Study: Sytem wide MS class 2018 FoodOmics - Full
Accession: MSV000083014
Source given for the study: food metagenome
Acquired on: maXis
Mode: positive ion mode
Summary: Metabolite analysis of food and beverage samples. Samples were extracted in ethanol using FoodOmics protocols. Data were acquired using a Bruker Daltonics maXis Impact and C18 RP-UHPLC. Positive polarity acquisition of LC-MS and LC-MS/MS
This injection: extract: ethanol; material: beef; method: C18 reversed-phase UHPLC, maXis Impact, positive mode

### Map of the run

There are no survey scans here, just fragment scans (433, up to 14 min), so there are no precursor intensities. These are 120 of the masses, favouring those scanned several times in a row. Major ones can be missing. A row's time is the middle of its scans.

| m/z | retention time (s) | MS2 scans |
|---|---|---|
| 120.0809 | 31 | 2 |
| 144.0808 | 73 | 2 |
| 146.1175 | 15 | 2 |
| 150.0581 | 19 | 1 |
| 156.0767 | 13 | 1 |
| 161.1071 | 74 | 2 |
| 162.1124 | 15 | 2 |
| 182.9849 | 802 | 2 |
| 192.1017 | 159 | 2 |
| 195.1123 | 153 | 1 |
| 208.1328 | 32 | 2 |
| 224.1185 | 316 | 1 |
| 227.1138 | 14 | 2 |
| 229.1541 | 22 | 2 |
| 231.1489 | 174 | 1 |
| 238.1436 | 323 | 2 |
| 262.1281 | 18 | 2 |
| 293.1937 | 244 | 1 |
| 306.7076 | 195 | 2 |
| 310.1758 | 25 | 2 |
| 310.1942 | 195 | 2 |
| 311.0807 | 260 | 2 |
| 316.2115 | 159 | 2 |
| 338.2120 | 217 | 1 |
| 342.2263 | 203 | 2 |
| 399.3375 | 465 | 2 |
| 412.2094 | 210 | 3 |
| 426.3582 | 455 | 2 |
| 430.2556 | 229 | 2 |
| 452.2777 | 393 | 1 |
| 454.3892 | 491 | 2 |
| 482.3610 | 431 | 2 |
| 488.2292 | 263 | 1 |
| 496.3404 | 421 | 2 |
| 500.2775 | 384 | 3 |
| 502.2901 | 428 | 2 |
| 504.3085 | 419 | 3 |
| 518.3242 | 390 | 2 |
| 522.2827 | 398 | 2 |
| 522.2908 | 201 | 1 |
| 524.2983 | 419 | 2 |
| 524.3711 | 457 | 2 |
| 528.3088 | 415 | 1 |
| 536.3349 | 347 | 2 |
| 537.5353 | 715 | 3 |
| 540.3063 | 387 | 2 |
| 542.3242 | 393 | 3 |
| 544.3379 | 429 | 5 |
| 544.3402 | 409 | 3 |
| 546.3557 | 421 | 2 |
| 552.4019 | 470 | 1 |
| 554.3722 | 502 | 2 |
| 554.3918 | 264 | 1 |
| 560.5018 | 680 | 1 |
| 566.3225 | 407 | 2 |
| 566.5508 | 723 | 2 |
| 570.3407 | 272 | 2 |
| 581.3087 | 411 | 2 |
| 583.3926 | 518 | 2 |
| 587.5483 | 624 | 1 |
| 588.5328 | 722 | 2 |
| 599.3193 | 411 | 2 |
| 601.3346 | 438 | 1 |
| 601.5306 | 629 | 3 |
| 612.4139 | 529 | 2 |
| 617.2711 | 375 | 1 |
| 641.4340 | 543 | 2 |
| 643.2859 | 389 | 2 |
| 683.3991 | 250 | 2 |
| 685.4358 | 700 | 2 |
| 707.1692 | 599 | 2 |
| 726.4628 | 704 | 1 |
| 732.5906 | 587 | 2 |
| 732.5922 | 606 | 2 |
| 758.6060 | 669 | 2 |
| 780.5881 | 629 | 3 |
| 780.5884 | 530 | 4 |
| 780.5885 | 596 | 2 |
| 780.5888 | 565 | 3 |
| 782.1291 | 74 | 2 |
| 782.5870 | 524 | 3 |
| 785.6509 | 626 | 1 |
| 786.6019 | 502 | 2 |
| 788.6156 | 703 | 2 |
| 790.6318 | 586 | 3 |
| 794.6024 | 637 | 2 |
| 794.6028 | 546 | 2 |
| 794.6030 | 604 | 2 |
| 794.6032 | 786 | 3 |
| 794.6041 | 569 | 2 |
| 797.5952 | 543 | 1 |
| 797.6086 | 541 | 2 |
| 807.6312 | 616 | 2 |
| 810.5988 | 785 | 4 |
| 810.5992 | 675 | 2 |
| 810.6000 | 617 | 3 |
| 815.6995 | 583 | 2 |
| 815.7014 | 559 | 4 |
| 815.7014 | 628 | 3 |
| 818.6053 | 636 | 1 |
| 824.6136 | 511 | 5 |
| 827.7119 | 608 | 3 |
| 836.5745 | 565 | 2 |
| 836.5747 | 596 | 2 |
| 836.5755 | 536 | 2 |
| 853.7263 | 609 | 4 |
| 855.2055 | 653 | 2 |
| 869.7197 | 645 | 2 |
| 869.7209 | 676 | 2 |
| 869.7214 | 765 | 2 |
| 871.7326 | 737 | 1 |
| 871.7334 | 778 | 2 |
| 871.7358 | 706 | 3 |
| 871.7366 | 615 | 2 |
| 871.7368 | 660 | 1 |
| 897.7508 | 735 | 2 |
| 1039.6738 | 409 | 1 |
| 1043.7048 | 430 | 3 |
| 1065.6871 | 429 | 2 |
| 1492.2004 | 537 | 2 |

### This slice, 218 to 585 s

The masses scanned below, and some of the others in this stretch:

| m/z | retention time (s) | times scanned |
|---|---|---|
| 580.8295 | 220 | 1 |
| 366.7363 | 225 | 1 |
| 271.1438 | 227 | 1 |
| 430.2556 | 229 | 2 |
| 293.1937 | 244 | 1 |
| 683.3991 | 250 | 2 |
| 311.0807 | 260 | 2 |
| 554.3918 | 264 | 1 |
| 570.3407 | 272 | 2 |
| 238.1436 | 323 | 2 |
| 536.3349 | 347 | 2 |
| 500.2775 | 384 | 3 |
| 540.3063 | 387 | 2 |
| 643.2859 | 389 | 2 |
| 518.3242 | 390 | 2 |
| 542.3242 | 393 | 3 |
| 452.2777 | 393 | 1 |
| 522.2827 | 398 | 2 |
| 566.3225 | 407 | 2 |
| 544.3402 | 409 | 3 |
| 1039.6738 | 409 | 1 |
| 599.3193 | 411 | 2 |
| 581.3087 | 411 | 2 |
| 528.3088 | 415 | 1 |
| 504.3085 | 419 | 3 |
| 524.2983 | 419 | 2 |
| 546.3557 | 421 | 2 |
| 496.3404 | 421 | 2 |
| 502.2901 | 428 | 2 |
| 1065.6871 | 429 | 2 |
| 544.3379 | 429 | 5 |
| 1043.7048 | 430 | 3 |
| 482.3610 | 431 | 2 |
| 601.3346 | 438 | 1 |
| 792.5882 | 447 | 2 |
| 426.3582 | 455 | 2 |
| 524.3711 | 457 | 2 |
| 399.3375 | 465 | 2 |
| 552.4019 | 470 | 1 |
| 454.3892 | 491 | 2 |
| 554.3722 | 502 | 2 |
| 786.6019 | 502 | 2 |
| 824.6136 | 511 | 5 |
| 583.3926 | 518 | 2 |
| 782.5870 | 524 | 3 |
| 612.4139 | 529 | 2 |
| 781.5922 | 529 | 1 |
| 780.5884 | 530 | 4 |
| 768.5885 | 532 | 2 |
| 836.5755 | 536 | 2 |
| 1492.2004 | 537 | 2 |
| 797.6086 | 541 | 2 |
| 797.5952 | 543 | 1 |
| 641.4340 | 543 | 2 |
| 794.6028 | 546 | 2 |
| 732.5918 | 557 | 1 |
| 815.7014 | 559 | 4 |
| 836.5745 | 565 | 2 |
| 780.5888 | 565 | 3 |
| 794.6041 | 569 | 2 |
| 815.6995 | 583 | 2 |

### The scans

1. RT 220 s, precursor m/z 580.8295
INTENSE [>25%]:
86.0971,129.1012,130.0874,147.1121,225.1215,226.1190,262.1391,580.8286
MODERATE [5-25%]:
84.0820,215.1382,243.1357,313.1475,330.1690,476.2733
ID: Small ions: 130.0874 C6H12NO2+, 86.0971 C5H12N+. Often a marker: 86.0971 (leucine or isoleucine immonium); isomers are possible.

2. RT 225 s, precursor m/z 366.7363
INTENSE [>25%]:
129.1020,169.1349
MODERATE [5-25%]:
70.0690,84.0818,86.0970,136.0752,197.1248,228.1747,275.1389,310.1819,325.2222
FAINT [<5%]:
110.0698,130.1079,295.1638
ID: Small ions: 86.0970 C5H12N+, 84.0818 C5H10N+. Often a marker: 86.0970 (leucine or isoleucine immonium), 84.0818 (lysine or pipecolate immonium); isomers are possible.

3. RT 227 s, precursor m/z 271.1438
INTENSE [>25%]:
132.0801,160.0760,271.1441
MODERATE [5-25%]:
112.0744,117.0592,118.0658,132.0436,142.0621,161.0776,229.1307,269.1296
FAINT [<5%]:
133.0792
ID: Ranked ion formulas (unconfirmed): C16H19N2O2+ 0.31. Small ions: 118.0658 C8H8N+.

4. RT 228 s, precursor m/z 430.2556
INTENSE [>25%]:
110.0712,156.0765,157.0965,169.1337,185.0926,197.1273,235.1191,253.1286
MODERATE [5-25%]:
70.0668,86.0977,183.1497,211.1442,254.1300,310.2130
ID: C20H36N3O7+; most likely C20H35N3O7 as [M+H]+. No structure assigned. A better scan would help confirm this.
Candidates for C20H35N3O7 [M+H]+, with the chance of each:
- CCCCCCCC(=O)NC(COC1OC(CO)C(O)C(O)C1O)Cc1cnc[nH]1 (in silico) 0.18
- none of these 0.82
Assigned peaks:
- 110.0712: C5H8N3+
- 156.0765: C6H10N3O2+
- 169.1337: C9H17N2O+
- 183.1497: C10H19N2O+
- 185.0926: C8H13N2O3+
- 211.1442: C11H19N2O2+
- 235.1191: C10H19O6+
- 253.1286: C10H21O7+
- 310.2130: C16H28N3O3+

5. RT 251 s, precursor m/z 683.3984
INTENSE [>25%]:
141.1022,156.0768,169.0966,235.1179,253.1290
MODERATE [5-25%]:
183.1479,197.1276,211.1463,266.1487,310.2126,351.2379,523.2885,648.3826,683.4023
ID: Small ions: 156.0768 C6H10N3O2+.

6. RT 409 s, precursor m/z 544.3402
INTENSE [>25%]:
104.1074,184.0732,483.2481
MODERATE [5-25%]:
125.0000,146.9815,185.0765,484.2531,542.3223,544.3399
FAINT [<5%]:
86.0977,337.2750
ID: Probably LPC 20:4, C28H50NO7P, as [M+H]+.
Assigned peaks:
- 104.1074: C5H14NO+
- 125.0000: C2H6O4P+
- 337.2750: C21H37O3+
- 544.3399: C28H51NO7P+ precursor

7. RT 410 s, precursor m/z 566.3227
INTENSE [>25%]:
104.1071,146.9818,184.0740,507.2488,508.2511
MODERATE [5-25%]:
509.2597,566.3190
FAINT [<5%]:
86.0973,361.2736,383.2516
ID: Elutes with scan 6, and the two masses fit one molecule, C28H50NO7P, as [M+H]+ there and [M+Na]+ here. Tentatively the lipid LPC 20:4 (C28H50NO7P, [M+Na]+).
Assigned peaks:
- 86.0973: C5H12N+
- 104.1071: C5H14NO+
- 146.9818: C2H5NaO4P+
- 507.2488: C25H41NaO7P+ (C3H9N lost)
- 566.3190: C28H50NNaO7P+ precursor

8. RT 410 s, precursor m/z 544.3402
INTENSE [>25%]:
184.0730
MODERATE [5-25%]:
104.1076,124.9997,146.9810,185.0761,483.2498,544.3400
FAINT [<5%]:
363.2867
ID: Probably LPC 20:4, C28H50NO7P, as [M+H]+.
Assigned peaks:
- 104.1076: C5H14NO+
- 124.9997: C2H6O4P+
- 544.3400: C28H51NO7P+ precursor

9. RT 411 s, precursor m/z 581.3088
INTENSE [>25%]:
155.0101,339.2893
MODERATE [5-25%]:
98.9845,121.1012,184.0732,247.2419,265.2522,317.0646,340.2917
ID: Tentatively the lipid LPI 18:1 (C27H51O12P, [M+H-H2O]+).
Assigned peaks:
- 98.9845: H4O4P+
- 121.1012: C9H13+
- 155.0101: C3H8O5P+
- 247.2419: C18H31+
- 265.2522: C18H33O+
- 317.0646: C9H18O10P+
- 339.2893: C21H39O3+

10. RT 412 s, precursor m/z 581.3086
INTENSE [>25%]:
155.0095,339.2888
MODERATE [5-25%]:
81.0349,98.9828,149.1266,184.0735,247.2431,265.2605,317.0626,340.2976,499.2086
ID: Ion formula C27H50O11P+; adduct and structure open. This ion alone may not settle the call.

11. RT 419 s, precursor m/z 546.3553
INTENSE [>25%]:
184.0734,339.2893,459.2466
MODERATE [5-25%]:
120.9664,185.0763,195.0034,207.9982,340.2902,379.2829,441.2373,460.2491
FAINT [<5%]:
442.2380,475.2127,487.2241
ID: Ion formula C28H53NO7P+; adduct and structure open.

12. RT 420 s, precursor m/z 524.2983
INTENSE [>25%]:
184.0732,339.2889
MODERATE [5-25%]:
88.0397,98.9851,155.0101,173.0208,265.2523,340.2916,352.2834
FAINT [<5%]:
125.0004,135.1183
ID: Tentatively the lipid LPS 18:1 (C24H46NO9P, [M+H]+).
Assigned peaks:
- 88.0397: C3H6NO2+
- 98.9851: H4O4P+
- 125.0004: C2H6O4P+
- 155.0101: C3H8O5P+
- 173.0208: C3H10O6P+
- 265.2523: C18H33O+
- 339.2889: C21H39O3+

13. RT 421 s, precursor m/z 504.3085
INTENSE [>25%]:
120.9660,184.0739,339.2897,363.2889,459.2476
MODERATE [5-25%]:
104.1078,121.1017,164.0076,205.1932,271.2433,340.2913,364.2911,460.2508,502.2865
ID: Ion formula probably C25H47NO7P+.
Assigned peaks:
- 104.1078: C5H14NO+
- 121.1017: C9H13+
- 271.2433: C20H31+
- 339.2897: C21H39O3+
- 363.2889: C23H39O3+

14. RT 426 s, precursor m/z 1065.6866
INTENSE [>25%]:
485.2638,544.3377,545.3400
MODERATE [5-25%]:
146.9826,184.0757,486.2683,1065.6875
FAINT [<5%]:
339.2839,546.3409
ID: Ion formula C52H104N2NaO14P2+; adduct and structure open. Some main peaks are unassigned, so the spectrum may be mixed.

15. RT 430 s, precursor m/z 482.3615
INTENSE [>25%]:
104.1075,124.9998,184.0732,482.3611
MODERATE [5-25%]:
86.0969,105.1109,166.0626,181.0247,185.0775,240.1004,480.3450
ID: Probably LPC O-16:0, C24H52NO6P, as [M+H]+.
Assigned peaks:
- 86.0969: C5H12N+
- 104.1075: C5H14NO+
- 124.9998: C2H6O4P+
- 166.0626: C5H13NO3P+
- 240.1004: C8H19NO5P+
- 482.3611: C24H53NO6P+ precursor

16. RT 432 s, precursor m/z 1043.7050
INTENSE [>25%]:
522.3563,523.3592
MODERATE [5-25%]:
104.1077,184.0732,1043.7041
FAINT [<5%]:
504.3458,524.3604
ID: Ion formula C52H105N2O14P2+; adduct and structure open. Some main peaks are unassigned, so the spectrum may be mixed.

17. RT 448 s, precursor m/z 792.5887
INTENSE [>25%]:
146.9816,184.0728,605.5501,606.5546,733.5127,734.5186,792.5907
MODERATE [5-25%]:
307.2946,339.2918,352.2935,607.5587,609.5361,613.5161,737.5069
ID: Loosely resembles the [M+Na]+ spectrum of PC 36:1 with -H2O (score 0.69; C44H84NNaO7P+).

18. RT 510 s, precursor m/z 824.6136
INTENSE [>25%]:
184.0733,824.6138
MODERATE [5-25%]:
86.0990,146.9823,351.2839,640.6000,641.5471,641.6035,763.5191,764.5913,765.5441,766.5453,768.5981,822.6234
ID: Ion formula probably C45H88NNaO8P+. This spectrum alone may not be enough to confirm it.
Assigned peaks:
- 146.9823: C2H5NaO4P+
- 640.6000: C41H79NNaO2+
- 641.6035: C40H82O3P+
- 764.5913: C43H84NNaO6P+ (C2H4O2 lost)
- 765.5441: C42H79NaO8P+ (C3H9N lost)
- 824.6138: C45H88NNaO8P+ precursor

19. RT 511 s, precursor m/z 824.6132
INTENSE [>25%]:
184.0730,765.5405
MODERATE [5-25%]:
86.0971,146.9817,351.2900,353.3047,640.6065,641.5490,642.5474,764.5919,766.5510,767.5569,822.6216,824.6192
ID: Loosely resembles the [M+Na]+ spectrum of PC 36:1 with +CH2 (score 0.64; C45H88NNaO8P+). Precursor loses C3H9N to 765.5405, C2H4O2 to 764.5919. Small ions: 86.0971 C5H12N+.

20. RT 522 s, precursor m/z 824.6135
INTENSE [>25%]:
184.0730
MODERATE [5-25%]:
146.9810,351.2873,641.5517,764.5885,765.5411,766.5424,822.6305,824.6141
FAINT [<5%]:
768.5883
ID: Ion formula probably C45H88NNaO8P+. This spectrum alone may not be enough to confirm it.
Assigned peaks:
- 351.2873: C20H40NaO3+
- 765.5411: C42H79NaO8P+ (C3H9N lost)
- 768.5883: C42H84NNaO7P+ (C3H4O lost)
- 824.6141: C45H88NNaO8P+ precursor

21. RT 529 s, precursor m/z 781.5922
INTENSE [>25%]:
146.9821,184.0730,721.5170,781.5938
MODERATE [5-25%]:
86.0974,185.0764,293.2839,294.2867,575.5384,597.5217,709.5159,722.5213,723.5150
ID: Ion formula probably C43H84NNaO7P+. Likely class: Glycerophospholipids. What was isolated is the M+1 isotope of that ion.

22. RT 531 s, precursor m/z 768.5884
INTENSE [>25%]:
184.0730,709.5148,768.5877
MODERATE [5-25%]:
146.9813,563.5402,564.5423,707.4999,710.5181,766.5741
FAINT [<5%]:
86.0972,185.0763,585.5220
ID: Ion formula probably C44H83NO7P+. This ion alone may not settle the call.
Assigned peaks:
- 86.0972: C5H12N+
- 563.5402: C37H71O3+
- 768.5877: C44H83NO7P+ precursor

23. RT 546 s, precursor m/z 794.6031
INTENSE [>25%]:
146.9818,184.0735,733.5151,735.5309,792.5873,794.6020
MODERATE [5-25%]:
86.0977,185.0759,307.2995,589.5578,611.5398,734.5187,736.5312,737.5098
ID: Ion formula probably C46H85NO7P+. A better scan would help confirm this.
Assigned peaks:
- 307.2995: C21H39O+
- 589.5578: C39H73O3+
- 611.5398: C41H71O3+
- 735.5309: C43H76O7P+ (C3H9N lost)
- 736.5312: C42H75NO7P+ (C4H10 lost)
- 794.6020: C46H85NO7P+ precursor

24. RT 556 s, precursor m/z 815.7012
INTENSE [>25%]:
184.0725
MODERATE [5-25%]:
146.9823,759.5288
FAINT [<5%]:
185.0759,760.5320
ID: Ion formula C47H96N2O6P+; adduct and structure open. A better scan would help confirm this.

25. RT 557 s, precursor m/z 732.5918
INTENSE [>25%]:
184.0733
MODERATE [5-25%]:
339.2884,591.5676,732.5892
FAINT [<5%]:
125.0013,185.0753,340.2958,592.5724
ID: Ion formula probably C41H83NO7P+. This spectrum alone may not be enough to confirm it.

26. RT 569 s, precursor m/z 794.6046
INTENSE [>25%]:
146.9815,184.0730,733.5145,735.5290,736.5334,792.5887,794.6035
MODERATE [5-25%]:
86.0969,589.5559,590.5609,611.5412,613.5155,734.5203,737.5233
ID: Ion formula C46H85NO7P+; adduct and structure open. A better scan would help confirm this.

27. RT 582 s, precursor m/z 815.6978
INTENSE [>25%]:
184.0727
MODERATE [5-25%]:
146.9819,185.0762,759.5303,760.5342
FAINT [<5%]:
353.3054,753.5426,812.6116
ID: Ion formula C47H96N2O6P+; adduct and structure open.

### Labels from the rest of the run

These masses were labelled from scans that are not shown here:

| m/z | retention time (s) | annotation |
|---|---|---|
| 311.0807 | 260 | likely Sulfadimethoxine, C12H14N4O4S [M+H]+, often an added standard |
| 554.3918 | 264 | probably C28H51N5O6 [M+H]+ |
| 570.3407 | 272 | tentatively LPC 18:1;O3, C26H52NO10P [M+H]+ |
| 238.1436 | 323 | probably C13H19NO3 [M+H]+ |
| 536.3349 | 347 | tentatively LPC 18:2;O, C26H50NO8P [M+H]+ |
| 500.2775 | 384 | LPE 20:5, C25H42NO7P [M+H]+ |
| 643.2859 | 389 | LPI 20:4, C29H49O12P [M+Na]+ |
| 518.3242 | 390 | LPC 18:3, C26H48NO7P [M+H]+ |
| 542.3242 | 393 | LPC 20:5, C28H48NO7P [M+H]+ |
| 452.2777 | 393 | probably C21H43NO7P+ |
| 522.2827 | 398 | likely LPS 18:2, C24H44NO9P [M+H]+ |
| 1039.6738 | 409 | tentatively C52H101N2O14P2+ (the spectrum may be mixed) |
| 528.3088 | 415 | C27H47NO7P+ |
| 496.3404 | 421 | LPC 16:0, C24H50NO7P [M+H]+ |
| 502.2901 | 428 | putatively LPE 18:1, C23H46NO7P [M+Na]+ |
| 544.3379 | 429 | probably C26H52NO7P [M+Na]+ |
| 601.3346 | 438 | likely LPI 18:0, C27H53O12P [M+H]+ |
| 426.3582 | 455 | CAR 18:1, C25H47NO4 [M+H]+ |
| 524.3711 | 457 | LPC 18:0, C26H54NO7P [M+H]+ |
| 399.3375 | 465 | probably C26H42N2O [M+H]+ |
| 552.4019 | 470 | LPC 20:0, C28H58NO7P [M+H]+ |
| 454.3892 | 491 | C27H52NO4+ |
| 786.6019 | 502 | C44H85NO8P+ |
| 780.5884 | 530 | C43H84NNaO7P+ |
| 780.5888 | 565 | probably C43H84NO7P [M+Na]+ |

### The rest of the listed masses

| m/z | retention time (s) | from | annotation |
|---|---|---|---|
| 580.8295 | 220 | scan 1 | unlabelled |
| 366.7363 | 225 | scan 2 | unlabelled |
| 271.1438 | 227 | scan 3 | unlabelled |
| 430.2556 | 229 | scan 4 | probably C20H35N3O7 [M+H]+ |
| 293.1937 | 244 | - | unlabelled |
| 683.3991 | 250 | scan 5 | unlabelled |
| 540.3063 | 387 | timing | probably [M+Na]+ of the molecule that gives 518.3242 (LPC 18:3) |
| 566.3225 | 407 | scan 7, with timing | probably [M+Na]+ of the molecule that gives 544.3402 (likely LPC 20:4) |
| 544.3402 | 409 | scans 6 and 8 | likely LPC 20:4, C28H50NO7P [M+H]+ |
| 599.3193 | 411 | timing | probably [M+H]+ of the molecule that gives 581.3087 (tentatively LPI 18:1) |
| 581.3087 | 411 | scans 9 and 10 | tentatively LPI 18:1, C27H51O12P [M+H-H2O]+ |
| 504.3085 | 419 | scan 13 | tentatively C25H47NO7P+ |
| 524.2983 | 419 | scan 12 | tentatively LPS 18:1, C24H46NO9P [M+H]+ |
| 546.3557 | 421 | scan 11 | probably C28H53NO7P+ |
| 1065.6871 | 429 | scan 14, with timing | probably [2M+Na]+ of the molecule that gives 544.3379 (C26H52NO7P) |
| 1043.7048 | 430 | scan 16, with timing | probably [2M+H]+ of the molecule that gives 544.3379 (C26H52NO7P) |
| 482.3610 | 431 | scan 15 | likely LPC O-16:0, C24H52NO6P [M+H]+ |
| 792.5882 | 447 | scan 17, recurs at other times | unlabelled (perhaps background, or a peak's tail) |
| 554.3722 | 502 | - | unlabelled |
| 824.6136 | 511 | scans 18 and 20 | tentatively C45H88NNaO8P+ |
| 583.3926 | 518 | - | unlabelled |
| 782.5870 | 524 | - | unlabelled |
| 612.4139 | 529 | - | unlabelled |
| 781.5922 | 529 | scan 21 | perhaps an isotope peak of C43H84NNaO7P+ |
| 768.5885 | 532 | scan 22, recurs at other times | tentatively C44H83NO7P+ (perhaps background, or a peak's tail) |
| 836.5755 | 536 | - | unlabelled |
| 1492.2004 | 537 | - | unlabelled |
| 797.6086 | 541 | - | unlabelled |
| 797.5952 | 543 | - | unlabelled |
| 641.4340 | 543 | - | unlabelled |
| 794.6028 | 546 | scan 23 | tentatively C46H85NO7P+ |
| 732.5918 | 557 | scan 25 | tentatively C41H83NO7P+ |
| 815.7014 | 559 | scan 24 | probably C47H96N2O6P+ |
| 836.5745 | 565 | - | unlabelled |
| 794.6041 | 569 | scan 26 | probably C46H85NO7P+ |
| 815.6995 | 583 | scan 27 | probably C47H96N2O6P+ |

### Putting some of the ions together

- At 390 s, 2 masses probably come from one molecule, LPC 18:3 (C26H48NO7P): 518.3242 [M+H]+ and 540.3063 [M+Na]+.
- At 409 s, 2 masses probably come from one molecule, likely LPC 20:4 (C28H50NO7P): 544.3402 [M+H]+ and 566.3225 [M+Na]+.
- At 411 s, 2 masses probably come from one molecule, tentatively LPI 18:1 (C27H51O12P): 581.3087 [M+H-H2O]+ and 599.3193 [M+H]+.
- At 429 s, 3 masses probably come from one molecule, C26H52NO7P: 544.3379 [M+Na]+, 1043.7048 [2M+H]+ and 1065.6871 [2M+Na]+.